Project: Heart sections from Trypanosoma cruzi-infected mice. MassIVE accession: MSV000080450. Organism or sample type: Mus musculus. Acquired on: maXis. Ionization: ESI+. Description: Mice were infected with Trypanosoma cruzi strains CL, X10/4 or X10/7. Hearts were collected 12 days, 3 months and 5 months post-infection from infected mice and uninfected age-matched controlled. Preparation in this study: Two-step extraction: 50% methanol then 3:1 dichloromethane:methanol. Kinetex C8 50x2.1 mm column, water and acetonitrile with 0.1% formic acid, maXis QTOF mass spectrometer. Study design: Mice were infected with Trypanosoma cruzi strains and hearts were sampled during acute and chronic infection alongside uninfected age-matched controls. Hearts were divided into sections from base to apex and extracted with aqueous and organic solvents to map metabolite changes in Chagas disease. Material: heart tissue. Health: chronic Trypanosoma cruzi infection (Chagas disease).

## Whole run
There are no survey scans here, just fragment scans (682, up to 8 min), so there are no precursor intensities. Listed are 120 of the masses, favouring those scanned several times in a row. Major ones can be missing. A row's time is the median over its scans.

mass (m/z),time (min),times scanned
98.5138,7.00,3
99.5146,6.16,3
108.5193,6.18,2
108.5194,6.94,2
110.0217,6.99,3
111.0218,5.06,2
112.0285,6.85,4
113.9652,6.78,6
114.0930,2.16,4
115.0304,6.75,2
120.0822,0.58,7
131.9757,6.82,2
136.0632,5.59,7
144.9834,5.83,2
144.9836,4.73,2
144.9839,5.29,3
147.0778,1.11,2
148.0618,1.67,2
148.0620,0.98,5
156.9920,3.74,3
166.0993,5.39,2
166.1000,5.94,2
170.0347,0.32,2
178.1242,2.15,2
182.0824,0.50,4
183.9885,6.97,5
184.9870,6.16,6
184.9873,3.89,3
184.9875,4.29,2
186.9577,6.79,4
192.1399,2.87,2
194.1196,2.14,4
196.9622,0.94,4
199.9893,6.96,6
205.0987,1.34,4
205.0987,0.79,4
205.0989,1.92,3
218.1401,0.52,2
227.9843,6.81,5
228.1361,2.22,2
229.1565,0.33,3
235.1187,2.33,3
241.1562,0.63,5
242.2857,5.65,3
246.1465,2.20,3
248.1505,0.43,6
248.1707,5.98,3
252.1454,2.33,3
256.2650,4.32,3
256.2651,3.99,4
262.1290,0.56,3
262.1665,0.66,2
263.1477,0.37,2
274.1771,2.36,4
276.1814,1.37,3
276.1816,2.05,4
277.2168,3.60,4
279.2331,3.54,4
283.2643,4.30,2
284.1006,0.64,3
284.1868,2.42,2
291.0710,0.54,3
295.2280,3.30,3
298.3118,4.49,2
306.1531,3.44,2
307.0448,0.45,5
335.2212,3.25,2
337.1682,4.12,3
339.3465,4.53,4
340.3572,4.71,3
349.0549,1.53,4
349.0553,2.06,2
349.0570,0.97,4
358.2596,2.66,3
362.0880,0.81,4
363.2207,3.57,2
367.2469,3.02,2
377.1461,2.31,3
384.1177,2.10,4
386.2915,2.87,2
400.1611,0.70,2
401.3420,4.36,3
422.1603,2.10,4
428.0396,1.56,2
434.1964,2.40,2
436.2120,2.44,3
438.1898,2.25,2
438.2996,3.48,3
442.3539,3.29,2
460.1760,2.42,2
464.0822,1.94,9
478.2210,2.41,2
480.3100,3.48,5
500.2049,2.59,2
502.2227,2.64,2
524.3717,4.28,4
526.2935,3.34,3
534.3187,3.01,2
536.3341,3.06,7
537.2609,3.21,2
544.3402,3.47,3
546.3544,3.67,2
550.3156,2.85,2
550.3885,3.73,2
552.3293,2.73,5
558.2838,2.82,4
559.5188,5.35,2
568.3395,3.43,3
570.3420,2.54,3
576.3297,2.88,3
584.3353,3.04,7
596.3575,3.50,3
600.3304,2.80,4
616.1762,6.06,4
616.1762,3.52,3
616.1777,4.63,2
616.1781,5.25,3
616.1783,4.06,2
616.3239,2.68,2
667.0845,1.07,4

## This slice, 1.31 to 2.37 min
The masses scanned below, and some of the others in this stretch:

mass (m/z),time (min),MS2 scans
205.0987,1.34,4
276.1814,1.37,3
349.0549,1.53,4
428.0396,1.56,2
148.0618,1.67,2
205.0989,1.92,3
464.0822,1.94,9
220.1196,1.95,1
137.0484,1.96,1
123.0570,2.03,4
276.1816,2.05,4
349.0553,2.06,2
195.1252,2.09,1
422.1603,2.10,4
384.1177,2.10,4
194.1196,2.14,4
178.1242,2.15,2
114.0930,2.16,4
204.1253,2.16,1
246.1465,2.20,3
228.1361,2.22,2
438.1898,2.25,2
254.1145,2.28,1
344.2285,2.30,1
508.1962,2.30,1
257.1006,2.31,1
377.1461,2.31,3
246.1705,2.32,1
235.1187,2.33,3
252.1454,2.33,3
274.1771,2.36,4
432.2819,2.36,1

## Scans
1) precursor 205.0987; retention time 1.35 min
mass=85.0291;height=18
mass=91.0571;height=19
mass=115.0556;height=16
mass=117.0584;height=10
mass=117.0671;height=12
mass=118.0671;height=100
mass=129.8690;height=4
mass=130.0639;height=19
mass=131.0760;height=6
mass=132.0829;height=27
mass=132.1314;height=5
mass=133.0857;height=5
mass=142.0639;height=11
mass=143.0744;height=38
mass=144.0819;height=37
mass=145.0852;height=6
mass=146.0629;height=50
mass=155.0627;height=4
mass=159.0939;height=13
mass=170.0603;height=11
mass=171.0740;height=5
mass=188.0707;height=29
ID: Level 2: Tryptophan | C11H12N2O2 | [M+H]+ | NC(Cc1c[nH]c2ccccc12)C(=O)O. (Organoheterocyclic compounds > Indoles and derivatives).
Assigned peaks: m/z 115.0556 C9H7+ (loss of C2H6N2O2); m/z 117.0671 C4H9N2O2+ (loss of C7H4); m/z 118.0671 C8H8N+ (loss of C3H5NO2); m/z 130.0639 C9H8N+ indolylmethyl (quinolinium); m/z 142.0639 C10H8N+ (loss of CH5NO2); m/z 144.0819 C10H10N+ (loss of CH3NO2); m/z 170.0603 C11H8NO+ (loss of H2O + NH3); m/z 188.0707 C11H10NO2+ (loss of NH3)

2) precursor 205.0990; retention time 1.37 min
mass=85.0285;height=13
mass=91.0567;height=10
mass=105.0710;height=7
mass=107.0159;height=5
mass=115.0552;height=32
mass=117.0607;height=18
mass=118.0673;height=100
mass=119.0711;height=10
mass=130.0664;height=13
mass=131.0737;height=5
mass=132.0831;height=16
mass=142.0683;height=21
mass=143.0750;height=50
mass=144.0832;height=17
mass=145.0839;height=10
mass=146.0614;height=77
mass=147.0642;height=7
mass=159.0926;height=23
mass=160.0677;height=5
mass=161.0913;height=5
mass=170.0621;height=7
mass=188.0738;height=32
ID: Ion formula C11H13N2O2+; adduct and structure open. This scan alone may not settle the call.

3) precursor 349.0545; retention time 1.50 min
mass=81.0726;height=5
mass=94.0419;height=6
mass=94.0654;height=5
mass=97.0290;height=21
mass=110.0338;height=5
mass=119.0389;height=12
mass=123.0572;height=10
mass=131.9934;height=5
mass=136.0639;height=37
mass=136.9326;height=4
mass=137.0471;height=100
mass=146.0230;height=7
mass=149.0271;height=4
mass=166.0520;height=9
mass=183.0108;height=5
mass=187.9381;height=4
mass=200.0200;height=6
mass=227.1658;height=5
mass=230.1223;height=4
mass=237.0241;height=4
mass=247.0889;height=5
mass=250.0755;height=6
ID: [M+H]+ of C10H13N4O8P; probably Inosine-5'-monophosphate, O=c1nc[nH]c2c1ncn2C1OC(COP(=O)(O)O)C(O)C1O or a near isomer. Confidence 0.82.
Assigned peaks: m/z 94.0654 C6H8N+; m/z 97.0290 C5H5O2+; m/z 110.0338 C4H4N3O+; m/z 131.9934 C3H2NO5+
Chance of each structure for C10H13N4O8P [M+H]+: Inosine-5'-monophosphate, O=c1nc[nH]c2c1ncn2C1OC(COP(=O)(O)O)C(O)C1O: 0.48; O=P(O)(O)OCC1OC(n2cnc3nc(O)ncc32)C(O)C1O: 0.04; inosine 3'-monophosphate, O=P(O)(O)OC1C(CO)OC(n2cnc3c(O)ncnc32)C1O: 0.04; Inosine 2'-phosphate, O=c1nc[nH]c2c1ncn2C1OC(CO)C(O)C1OP(=O)(O)O: 0.04; not listed: 0.40

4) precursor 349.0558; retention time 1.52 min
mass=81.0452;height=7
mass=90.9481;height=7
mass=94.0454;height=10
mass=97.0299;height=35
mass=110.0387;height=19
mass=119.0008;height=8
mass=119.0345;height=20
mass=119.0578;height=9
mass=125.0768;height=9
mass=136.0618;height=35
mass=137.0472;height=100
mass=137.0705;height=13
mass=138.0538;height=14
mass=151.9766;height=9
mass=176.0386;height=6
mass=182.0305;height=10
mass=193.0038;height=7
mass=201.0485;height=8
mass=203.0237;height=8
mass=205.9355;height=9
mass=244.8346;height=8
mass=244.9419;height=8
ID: [M+H]+ of C10H13N4O8P, probably Inosine-5'-monophosphate, O=c1nc[nH]c2c1ncn2C1OC(COP(=O)(O)O)C(O)C1O. Confidence 0.80.
Assigned peaks: m/z 97.0299 C5H5O2+; m/z 137.0705 C7H9N2O+
Chance of each structure for C10H13N4O8P [M+H]+: Inosine-5'-monophosphate, O=c1nc[nH]c2c1ncn2C1OC(COP(=O)(O)O)C(O)C1O: 0.80; not listed: 0.20

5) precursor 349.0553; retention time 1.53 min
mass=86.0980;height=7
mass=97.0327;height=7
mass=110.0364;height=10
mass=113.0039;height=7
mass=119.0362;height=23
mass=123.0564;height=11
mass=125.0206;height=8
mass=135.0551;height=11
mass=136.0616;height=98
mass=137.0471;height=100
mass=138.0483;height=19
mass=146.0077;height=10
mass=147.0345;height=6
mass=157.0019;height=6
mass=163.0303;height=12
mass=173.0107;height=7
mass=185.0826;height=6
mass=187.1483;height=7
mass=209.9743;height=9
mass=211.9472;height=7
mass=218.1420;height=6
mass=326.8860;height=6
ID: [M+H]+ of C10H13N4O8P; best candidate, uncertain: Inosine-5'-monophosphate, O=c1nc[nH]c2c1ncn2C1OC(COP(=O)(O)O)C(O)C1O. Confidence 0.66.
Assigned peaks: m/z 135.0551 C7H7N2O+; m/z 136.0616 C4H10NO4+; m/z 146.0077 C4H4NO5+; m/z 173.0107 C5H6N2O3P+
Chance of each structure for C10H13N4O8P [M+H]+: Inosine-5'-monophosphate, O=c1nc[nH]c2c1ncn2C1OC(COP(=O)(O)O)C(O)C1O: 0.66; inosine 3'-monophosphate, O=P(O)(O)OC1C(CO)OC(n2cnc3c(O)ncnc32)C1O: 0.07; Inosine 2'-phosphate, O=c1nc[nH]c2c1ncn2C1OC(CO)C(O)C1OP(=O)(O)O: 0.07; not listed: 0.20

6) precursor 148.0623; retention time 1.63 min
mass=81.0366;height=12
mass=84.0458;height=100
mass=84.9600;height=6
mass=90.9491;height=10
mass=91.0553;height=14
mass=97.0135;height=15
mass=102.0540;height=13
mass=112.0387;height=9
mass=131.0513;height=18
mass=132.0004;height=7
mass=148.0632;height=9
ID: [M+H]+ of C5H9NO4; best candidate, uncertain: glutamic acid, NC(CCC(=O)O)C(=O)O. Confidence 0.54. Class: Carboxylic acids and derivatives.
Assigned peaks: m/z 84.0458 C4H6NO+ (loss of CH2O2 + H2O); m/z 102.0540 C4H8NO2+ (loss of CH2O2); m/z 112.0387 C5H6NO2+ (loss of 2 H2O)
Chance of each structure for C5H9NO4 [M+H]+: glutamic acid, NC(CCC(=O)O)C(=O)O: 0.54; 4-Hydroxyglutamate semialdehyde, NC(CC(O)C=O)C(=O)O: 0.06; not listed: 0.40

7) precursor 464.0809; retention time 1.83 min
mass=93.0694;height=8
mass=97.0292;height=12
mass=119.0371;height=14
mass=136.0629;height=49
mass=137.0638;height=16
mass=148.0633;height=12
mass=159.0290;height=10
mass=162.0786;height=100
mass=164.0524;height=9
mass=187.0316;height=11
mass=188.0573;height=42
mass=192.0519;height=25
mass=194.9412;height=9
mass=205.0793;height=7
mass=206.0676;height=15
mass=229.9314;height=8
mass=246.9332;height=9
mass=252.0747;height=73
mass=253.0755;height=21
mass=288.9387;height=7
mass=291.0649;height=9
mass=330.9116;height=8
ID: [M+H]+ of C14H18N5O11P, probably N(6)-(1,2-dicarboxyethyl)-AMP, O=C(O)CC(Nc1ncnc2c1ncn2C1OC(COP(=O)(O)O)C(O)C1O)C(=O)O. Confidence 0.87.
Assigned peaks: m/z 93.0694 C7H9+; m/z 97.0292 C5H5O2+; m/z 229.9314 C2HNO10P+
Chance of each structure for C14H18N5O11P [M+H]+: N(6)-(1,2-dicarboxyethyl)-AMP, O=C(O)CC(Nc1ncnc2c1ncn2C1OC(COP(=O)(O)O)C(O)C1O)C(=O)O: 0.87; not listed: 0.13

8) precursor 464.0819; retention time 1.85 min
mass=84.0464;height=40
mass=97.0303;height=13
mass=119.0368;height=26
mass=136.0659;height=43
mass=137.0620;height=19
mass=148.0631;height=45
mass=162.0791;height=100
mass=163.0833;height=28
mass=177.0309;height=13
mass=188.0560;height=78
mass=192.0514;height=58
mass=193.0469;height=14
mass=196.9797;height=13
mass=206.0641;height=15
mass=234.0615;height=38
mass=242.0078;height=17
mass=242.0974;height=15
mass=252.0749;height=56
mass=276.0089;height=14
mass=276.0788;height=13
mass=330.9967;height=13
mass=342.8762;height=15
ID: [M+H]+ of C14H18N5O11P, probably N(6)-(1,2-dicarboxyethyl)-AMP, O=C(O)CC(Nc1ncnc2c1ncn2C1OC(COP(=O)(O)O)C(O)C1O)C(=O)O. Confidence 0.86. Class: Purine nucleotides.
Assigned peaks: m/z 97.0303 C5H5O2+
Chance of each structure for C14H18N5O11P [M+H]+: N(6)-(1,2-dicarboxyethyl)-AMP, O=C(O)CC(Nc1ncnc2c1ncn2C1OC(COP(=O)(O)O)C(O)C1O)C(=O)O: 0.86; not listed: 0.14

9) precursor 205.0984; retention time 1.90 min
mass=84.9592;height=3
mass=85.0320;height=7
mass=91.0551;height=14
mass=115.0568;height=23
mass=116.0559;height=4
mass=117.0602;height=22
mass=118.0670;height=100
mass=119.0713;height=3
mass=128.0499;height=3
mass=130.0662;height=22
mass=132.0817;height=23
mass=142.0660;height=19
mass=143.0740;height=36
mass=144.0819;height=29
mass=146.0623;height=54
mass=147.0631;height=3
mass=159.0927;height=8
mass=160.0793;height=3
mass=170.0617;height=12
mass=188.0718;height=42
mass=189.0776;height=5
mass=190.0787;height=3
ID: Ion formula C11H13N2O2+; adduct and structure open. Confidence 0.92. Class: Indoles and derivatives.
Assigned peaks: m/z 91.0551 C7H7+; m/z 118.0670 C8H8N+ (loss of C3H5NO2); m/z 130.0662 C9H8N+ (loss of C2H5NO2); m/z 132.0817 C9H10N+ (loss of C2H3NO2); m/z 142.0660 C10H8N+ (loss of CH5NO2); m/z 144.0819 C10H10N+ (loss of CH3NO2); m/z 159.0927 C10H11N2+ (loss of CH2O2); m/z 170.0617 C11H8NO+ (loss of H2O + NH3); m/z 188.0718 C11H10NO2+ (loss of NH3)
Chance of each structure for C11H12N2O2 [M+H]+: Tryptophan, NC(Cc1c[nH]c2ccccc12)C(=O)O: 0.23; not listed: 0.77

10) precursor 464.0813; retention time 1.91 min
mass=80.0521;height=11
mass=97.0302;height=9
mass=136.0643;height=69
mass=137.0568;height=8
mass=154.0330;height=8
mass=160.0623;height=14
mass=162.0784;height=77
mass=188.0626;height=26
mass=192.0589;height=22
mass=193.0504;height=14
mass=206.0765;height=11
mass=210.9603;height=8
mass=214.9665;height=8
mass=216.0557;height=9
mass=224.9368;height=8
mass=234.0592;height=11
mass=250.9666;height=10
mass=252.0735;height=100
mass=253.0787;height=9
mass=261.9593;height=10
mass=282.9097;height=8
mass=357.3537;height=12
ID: [M+H]+ of C14H18N5O11P: N(6)-(1,2-dicarboxyethyl)-AMP, O=C(O)CC(Nc1ncnc2c1ncn2C1OC(COP(=O)(O)O)C(O)C1O)C(=O)O. Confidence 0.97.
Assigned peaks: m/z 97.0302 C5H5O2+; m/z 137.0568 C3H9N2O4+; m/z 206.0765 C6H12N3O5+
Chance of each structure for C14H18N5O11P [M+H]+: N(6)-(1,2-dicarboxyethyl)-AMP, O=C(O)CC(Nc1ncnc2c1ncn2C1OC(COP(=O)(O)O)C(O)C1O)C(=O)O: 0.97; not listed: 0.03

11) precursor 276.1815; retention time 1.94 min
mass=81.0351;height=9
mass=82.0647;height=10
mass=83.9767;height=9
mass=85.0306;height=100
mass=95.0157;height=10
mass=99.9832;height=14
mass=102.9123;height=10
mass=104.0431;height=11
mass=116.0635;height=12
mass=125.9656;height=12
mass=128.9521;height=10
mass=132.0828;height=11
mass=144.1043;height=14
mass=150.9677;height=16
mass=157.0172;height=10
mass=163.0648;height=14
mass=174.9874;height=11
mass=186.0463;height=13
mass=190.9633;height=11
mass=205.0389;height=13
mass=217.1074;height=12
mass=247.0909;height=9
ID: Best ion formula, uncertain: C13H26NO5+. This scan alone may not settle the call. Some main peaks are unassigned, so the spectrum may be mixed.

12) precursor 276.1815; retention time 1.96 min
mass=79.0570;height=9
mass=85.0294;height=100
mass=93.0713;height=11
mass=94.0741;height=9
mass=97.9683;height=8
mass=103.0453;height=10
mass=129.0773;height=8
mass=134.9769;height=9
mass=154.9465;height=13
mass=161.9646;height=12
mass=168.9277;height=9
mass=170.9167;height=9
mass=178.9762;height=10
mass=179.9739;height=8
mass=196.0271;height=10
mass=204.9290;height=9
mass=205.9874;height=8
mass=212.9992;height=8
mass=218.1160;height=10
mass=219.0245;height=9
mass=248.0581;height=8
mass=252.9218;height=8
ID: Best ion formula, uncertain: C13H26NO5+. This scan alone may not settle the call. Confidence 0.73.
Assigned peaks: m/z 85.0294 C4H5O2+; m/z 93.0713 C7H9+

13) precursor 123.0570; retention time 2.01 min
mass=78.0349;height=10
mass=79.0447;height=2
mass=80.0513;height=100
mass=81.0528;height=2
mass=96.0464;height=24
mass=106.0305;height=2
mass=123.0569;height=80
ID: [M+H]+ of C6H6N2O, probably Nicotinamide, NC(=O)c1cccnc1. This scan alone may not settle the call. Confidence 0.79.
Assigned peaks: m/z 78.0349 C5H4N+ (loss of CH3NO); m/z 80.0513 C5H6N+ (loss of HNCO); m/z 96.0464 C5H6NO+ (loss of HCN); m/z 123.0569 precursor
Chance of each structure for C6H6N2O [M+H]+: Nicotinamide, NC(=O)c1cccnc1: 0.79; not listed: 0.21

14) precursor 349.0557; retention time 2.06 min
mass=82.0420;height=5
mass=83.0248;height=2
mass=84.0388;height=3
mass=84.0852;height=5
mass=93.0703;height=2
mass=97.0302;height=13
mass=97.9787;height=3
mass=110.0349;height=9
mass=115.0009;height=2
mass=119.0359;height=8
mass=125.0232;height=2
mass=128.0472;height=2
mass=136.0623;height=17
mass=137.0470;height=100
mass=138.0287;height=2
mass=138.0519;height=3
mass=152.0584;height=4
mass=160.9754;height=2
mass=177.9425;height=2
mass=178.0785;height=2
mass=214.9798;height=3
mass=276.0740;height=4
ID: C10H13N4O8P, [M+H]+: Inosine-5'-monophosphate or an isomer (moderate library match). O=c1[nH]cnc2c1ncn2C1OC(COP(=O)(O)O)C(O)C1O.
Assigned peaks: m/z 97.0302 C5H5O2+

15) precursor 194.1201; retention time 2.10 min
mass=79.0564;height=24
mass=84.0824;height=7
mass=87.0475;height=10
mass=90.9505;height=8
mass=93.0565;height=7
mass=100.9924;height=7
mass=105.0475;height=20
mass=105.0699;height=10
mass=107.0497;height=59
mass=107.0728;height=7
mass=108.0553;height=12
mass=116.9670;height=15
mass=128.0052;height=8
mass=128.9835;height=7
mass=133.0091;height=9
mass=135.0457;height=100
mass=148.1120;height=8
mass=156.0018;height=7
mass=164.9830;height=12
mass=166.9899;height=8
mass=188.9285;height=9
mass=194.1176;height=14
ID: Ion formula C11H16NO2+; adduct and structure open. Confidence 0.92.
Assigned peaks: m/z 84.0824 C5H10N+; m/z 105.0699 C8H9+ (loss of C3H7NO2); m/z 107.0497 C7H7O+ (loss of C4H9NO); m/z 135.0457 C8H7O2+ (loss of C3H9N); m/z 148.1120 C10H14N+ (loss of CH2O2); m/z 194.1176 precursor

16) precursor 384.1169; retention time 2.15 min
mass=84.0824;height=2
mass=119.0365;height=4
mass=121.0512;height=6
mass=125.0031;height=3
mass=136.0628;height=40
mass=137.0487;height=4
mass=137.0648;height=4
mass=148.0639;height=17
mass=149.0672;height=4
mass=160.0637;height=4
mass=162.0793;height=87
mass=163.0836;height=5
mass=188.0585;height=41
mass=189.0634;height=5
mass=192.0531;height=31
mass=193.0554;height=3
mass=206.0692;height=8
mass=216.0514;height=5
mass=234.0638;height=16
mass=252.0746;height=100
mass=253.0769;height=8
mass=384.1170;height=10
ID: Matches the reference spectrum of S-N6-succinyladenosine. Formula C14H17N5O8, ion [M+H]+, structure O=C(O)CC(Nc1ncnc2c1ncn2C1OC(CO)C(O)C1O)C(=O)O. Stereochemistry is not determined. Class: Purine nucleosides.
Assigned peaks: m/z 119.0365 C5H3N4+; m/z 136.0628 C5H6N5+ protonated adenine; m/z 252.0746 C9H10N5O4+; m/z 384.1170 precursor

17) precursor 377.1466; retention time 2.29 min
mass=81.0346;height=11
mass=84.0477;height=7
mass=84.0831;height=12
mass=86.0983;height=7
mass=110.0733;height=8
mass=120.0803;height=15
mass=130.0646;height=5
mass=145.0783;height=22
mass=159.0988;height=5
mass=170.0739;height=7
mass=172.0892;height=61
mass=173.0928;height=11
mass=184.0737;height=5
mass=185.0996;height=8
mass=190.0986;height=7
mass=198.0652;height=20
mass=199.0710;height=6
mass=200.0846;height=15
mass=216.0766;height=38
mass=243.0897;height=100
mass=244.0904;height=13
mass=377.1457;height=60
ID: [M+H]+ of C17H20N4O6, probably Riboflavin, Cc1cc2nc3c(=O)[nH]c(=O)nc-3n(CC(O)C(O)C(O)CO)c2cc1C. Confidence 0.84. Class: Pteridines and derivatives.
Assigned peaks: m/z 81.0346 C5H5O+; m/z 86.0983 C5H12N+; m/z 120.0803 C8H10N+; m/z 130.0646 C9H8N+; m/z 190.0986 C10H12N3O+; m/z 198.0652 C11H8N3O+; m/z 216.0766 C11H10N3O2+; m/z 243.0897 C12H11N4O2+; m/z 377.1457 precursor
Chance of each structure for C17H20N4O6 [M+H]+: Riboflavin, Cc1cc2nc3c(=O)[nH]c(=O)nc-3n(CC(O)C(O)C(O)CO)c2cc1C: 0.84; not listed: 0.16

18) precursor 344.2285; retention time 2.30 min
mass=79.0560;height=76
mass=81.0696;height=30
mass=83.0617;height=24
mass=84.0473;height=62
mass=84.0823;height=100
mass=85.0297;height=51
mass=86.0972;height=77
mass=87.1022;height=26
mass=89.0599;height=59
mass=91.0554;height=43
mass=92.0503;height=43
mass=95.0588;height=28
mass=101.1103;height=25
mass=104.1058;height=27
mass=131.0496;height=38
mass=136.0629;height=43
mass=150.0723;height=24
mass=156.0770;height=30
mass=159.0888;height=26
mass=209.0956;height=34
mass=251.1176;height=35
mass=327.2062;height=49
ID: Best ion formula, uncertain: C14H34NO8+. This scan alone may not settle the call.

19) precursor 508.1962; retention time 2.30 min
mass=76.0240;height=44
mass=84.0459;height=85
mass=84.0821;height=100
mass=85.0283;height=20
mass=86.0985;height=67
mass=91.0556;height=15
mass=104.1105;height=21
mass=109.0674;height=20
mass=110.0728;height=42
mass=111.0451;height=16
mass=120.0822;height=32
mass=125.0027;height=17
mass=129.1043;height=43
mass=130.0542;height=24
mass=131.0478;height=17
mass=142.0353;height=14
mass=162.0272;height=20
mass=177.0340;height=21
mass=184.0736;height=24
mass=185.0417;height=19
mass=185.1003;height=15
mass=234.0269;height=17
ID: Fragments with one fitting formula: 129.1043 C6H13N2O+, 84.0821 C5H10N+, 84.0459 C4H6NO+. Possible markers: 84.0821 (lysine or pipecolate immonium), 84.0459 (glutamate or glutamine fragment).

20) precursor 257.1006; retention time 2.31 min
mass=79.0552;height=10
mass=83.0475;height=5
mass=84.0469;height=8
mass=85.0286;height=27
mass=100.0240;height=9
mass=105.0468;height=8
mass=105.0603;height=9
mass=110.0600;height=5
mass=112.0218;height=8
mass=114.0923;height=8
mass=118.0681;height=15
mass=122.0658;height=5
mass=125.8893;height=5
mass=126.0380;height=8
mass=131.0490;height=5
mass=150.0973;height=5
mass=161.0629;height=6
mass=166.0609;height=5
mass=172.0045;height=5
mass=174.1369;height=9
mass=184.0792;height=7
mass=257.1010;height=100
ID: Fragments with one fitting formula: 79.0552 C6H7+.

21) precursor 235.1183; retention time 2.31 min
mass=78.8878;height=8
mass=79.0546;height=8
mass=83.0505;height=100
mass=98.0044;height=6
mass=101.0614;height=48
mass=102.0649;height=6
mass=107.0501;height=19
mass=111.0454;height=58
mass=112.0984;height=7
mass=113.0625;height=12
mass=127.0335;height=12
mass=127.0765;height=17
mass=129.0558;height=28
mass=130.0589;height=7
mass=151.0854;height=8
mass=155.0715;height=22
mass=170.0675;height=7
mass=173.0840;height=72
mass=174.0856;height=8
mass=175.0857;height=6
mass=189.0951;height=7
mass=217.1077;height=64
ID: [M+H]+ of C10H18O6; best candidate, uncertain: bis(2-hydroxyethyl) hexanedioate, O=C(CCCCC(=O)OCCO)OCCO. Confidence 0.67. Class: Fatty Acyls.
Assigned peaks: m/z 79.0546 C6H7+; m/z 83.0505 C5H7O+; m/z 101.0614 C5H9O2+; m/z 107.0501 C7H7O+; m/z 111.0454 C6H7O2+; m/z 127.0765 C7H11O2+; m/z 129.0558 C6H9O3+; m/z 155.0715 C8H11O3+; m/z 217.1077 C10H17O5+ (loss of H2O)
Chance of each structure for C10H18O6 [M+H]+: bis(2-hydroxyethyl) hexanedioate, O=C(CCCCC(=O)OCCO)OCCO: 0.67; not listed: 0.33

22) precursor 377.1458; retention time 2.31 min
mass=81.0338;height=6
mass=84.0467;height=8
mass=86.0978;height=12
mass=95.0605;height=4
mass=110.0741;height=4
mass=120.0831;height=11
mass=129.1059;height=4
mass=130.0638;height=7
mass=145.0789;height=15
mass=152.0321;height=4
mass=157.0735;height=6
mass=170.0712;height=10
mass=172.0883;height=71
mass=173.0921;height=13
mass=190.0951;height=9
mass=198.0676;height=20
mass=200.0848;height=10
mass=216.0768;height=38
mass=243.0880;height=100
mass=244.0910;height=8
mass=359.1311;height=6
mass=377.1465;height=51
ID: [M+H]+ of C17H20N4O6, probably Riboflavin, Cc1cc2nc3c(=O)[nH]c(=O)nc-3n(CC(O)C(O)C(O)CO)c2cc1C. Confidence 0.85. Class: Pteridines and derivatives.
Assigned peaks: m/z 81.0338 C5H5O+; m/z 86.0978 C5H12N+; m/z 95.0605 C5H7N2+; m/z 130.0638 C9H8N+; m/z 170.0712 C10H8N3+; m/z 172.0883 C10H10N3+; m/z 198.0676 C11H8N3O+; m/z 216.0768 C11H10N3O2+; m/z 359.1311 C17H19N4O5+ (loss of H2O); m/z 377.1465 precursor
Chance of each structure for C17H20N4O6 [M+H]+: Riboflavin, Cc1cc2nc3c(=O)[nH]c(=O)nc-3n(CC(O)C(O)C(O)CO)c2cc1C: 0.85; not listed: 0.15

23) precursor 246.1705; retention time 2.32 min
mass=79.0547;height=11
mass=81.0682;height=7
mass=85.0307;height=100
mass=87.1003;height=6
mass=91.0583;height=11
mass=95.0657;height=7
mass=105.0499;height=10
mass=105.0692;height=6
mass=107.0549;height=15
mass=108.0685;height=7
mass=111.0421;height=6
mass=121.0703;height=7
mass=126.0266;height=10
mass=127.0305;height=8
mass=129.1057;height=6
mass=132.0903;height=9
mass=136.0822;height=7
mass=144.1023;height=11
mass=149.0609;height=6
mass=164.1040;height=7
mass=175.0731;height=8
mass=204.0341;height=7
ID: Best ion formula, uncertain: C12H24NO4+. Some main peaks are unassigned, so the spectrum may be mixed.

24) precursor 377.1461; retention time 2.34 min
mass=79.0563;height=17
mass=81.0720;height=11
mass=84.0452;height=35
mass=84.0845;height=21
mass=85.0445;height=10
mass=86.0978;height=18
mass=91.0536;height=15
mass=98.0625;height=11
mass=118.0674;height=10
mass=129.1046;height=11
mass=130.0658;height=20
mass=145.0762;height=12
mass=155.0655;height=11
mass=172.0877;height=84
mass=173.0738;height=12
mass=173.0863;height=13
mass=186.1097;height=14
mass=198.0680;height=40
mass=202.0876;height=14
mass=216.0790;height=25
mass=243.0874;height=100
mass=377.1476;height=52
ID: [M+H]+ of C17H20N4O6; best candidate, uncertain: Riboflavin, Cc1cc2nc3c(=O)[nH]c(=O)nc-3n(CC(O)C(O)C(O)CO)c2cc1C. Confidence 0.66. Class: Pteridines and derivatives.
Assigned peaks: m/z 84.0452 C4H6NO+; m/z 86.0978 C5H12N+; m/z 91.0536 C7H7+; m/z 130.0658 C9H8N+; m/z 145.0762 C9H9N2+; m/z 155.0655 C3H11N2O5+; m/z 172.0877 C10H10N3+; m/z 202.0876 C12H12NO2+; m/z 377.1476 precursor
Chance of each structure for C17H20N4O6 [M+H]+: Riboflavin, Cc1cc2nc3c(=O)[nH]c(=O)nc-3n(CC(O)C(O)C(O)CO)c2cc1C: 0.66; Cc1cc2nc(-c3nnco3)c(=O)n(CC(O)C(O)C(O)CO)c2cc1C: 0.09; Cc1cc2nc3[nH]c(=O)n(CC(O)C(O)C(O)CO)c(=O)c3nc2cc1C: 0.09; Cc1ccc2c(nc3c(=O)[nH]c(=O)nc-3n2CC(O)C(O)C(O)CO)c1C: 0.04; not listed: 0.12

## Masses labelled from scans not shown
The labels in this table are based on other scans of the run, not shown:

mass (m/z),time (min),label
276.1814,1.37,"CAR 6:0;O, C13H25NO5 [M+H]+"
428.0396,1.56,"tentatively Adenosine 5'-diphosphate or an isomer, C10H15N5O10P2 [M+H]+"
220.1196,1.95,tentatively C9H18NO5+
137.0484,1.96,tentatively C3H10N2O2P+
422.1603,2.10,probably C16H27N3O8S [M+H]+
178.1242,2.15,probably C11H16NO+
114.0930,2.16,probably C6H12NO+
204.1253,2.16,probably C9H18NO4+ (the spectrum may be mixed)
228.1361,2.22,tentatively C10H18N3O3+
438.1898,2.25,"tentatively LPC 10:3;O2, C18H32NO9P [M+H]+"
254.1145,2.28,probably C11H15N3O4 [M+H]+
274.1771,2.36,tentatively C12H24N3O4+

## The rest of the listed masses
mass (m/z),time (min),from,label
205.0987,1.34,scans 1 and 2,"putatively Tryptophan, C11H12N2O2 [M+H]+"
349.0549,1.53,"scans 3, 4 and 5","likely Inosine-5'-monophosphate or an isomer, C10H13N4O8P [M+H]+"
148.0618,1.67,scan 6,"tentatively glutamic acid, C5H9NO4 [M+H]+"
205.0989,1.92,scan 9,C11H13N2O2+
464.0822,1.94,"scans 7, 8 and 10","likely N(6)-(1,2-dicarboxyethyl)-AMP, C14H18N5O11P [M+H]+"
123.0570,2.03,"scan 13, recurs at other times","likely Nicotinamide, C6H6N2O [M+H]+ (perhaps background, or a peak's tail)"
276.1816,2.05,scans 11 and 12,tentatively C13H26NO5+ (the spectrum may be mixed)
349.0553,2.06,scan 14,"tentatively Inosine-5'-monophosphate or an isomer, C10H13N4O8P [M+H]+"
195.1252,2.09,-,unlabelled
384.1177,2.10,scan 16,"putatively S-N6-succinyladenosine, C14H17N5O8 [M+H]+"
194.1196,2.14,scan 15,C11H16NO2+
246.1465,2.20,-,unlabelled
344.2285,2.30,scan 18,tentatively C14H34NO8+
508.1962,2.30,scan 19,unlabelled
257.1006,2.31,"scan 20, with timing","probably [M+Na]+ of the molecule that gives 235.1187 (tentatively bis(2-hydroxyethyl) hexanedioate), usually a lab contaminant"
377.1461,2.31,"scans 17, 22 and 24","likely Riboflavin, C17H20N4O6 [M+H]+"
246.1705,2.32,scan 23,tentatively C12H24NO4+ (the spectrum may be mixed)
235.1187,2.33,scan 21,"tentatively bis(2-hydroxyethyl) hexanedioate, C10H18O6 [M+H]+, usually a lab contaminant"
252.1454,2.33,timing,"probably [M+NH4]+ of the molecule that gives 235.1187 (tentatively bis(2-hydroxyethyl) hexanedioate), usually a lab contaminant"
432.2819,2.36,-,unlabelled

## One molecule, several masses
- At 2.33 min, 3 masses probably come from one molecule, tentatively bis(2-hydroxyethyl) hexanedioate (C10H18O6), usually a lab contaminant: 235.1187 [M+H]+, 257.1006 [M+Na]+ and 252.1454 [M+NH4]+.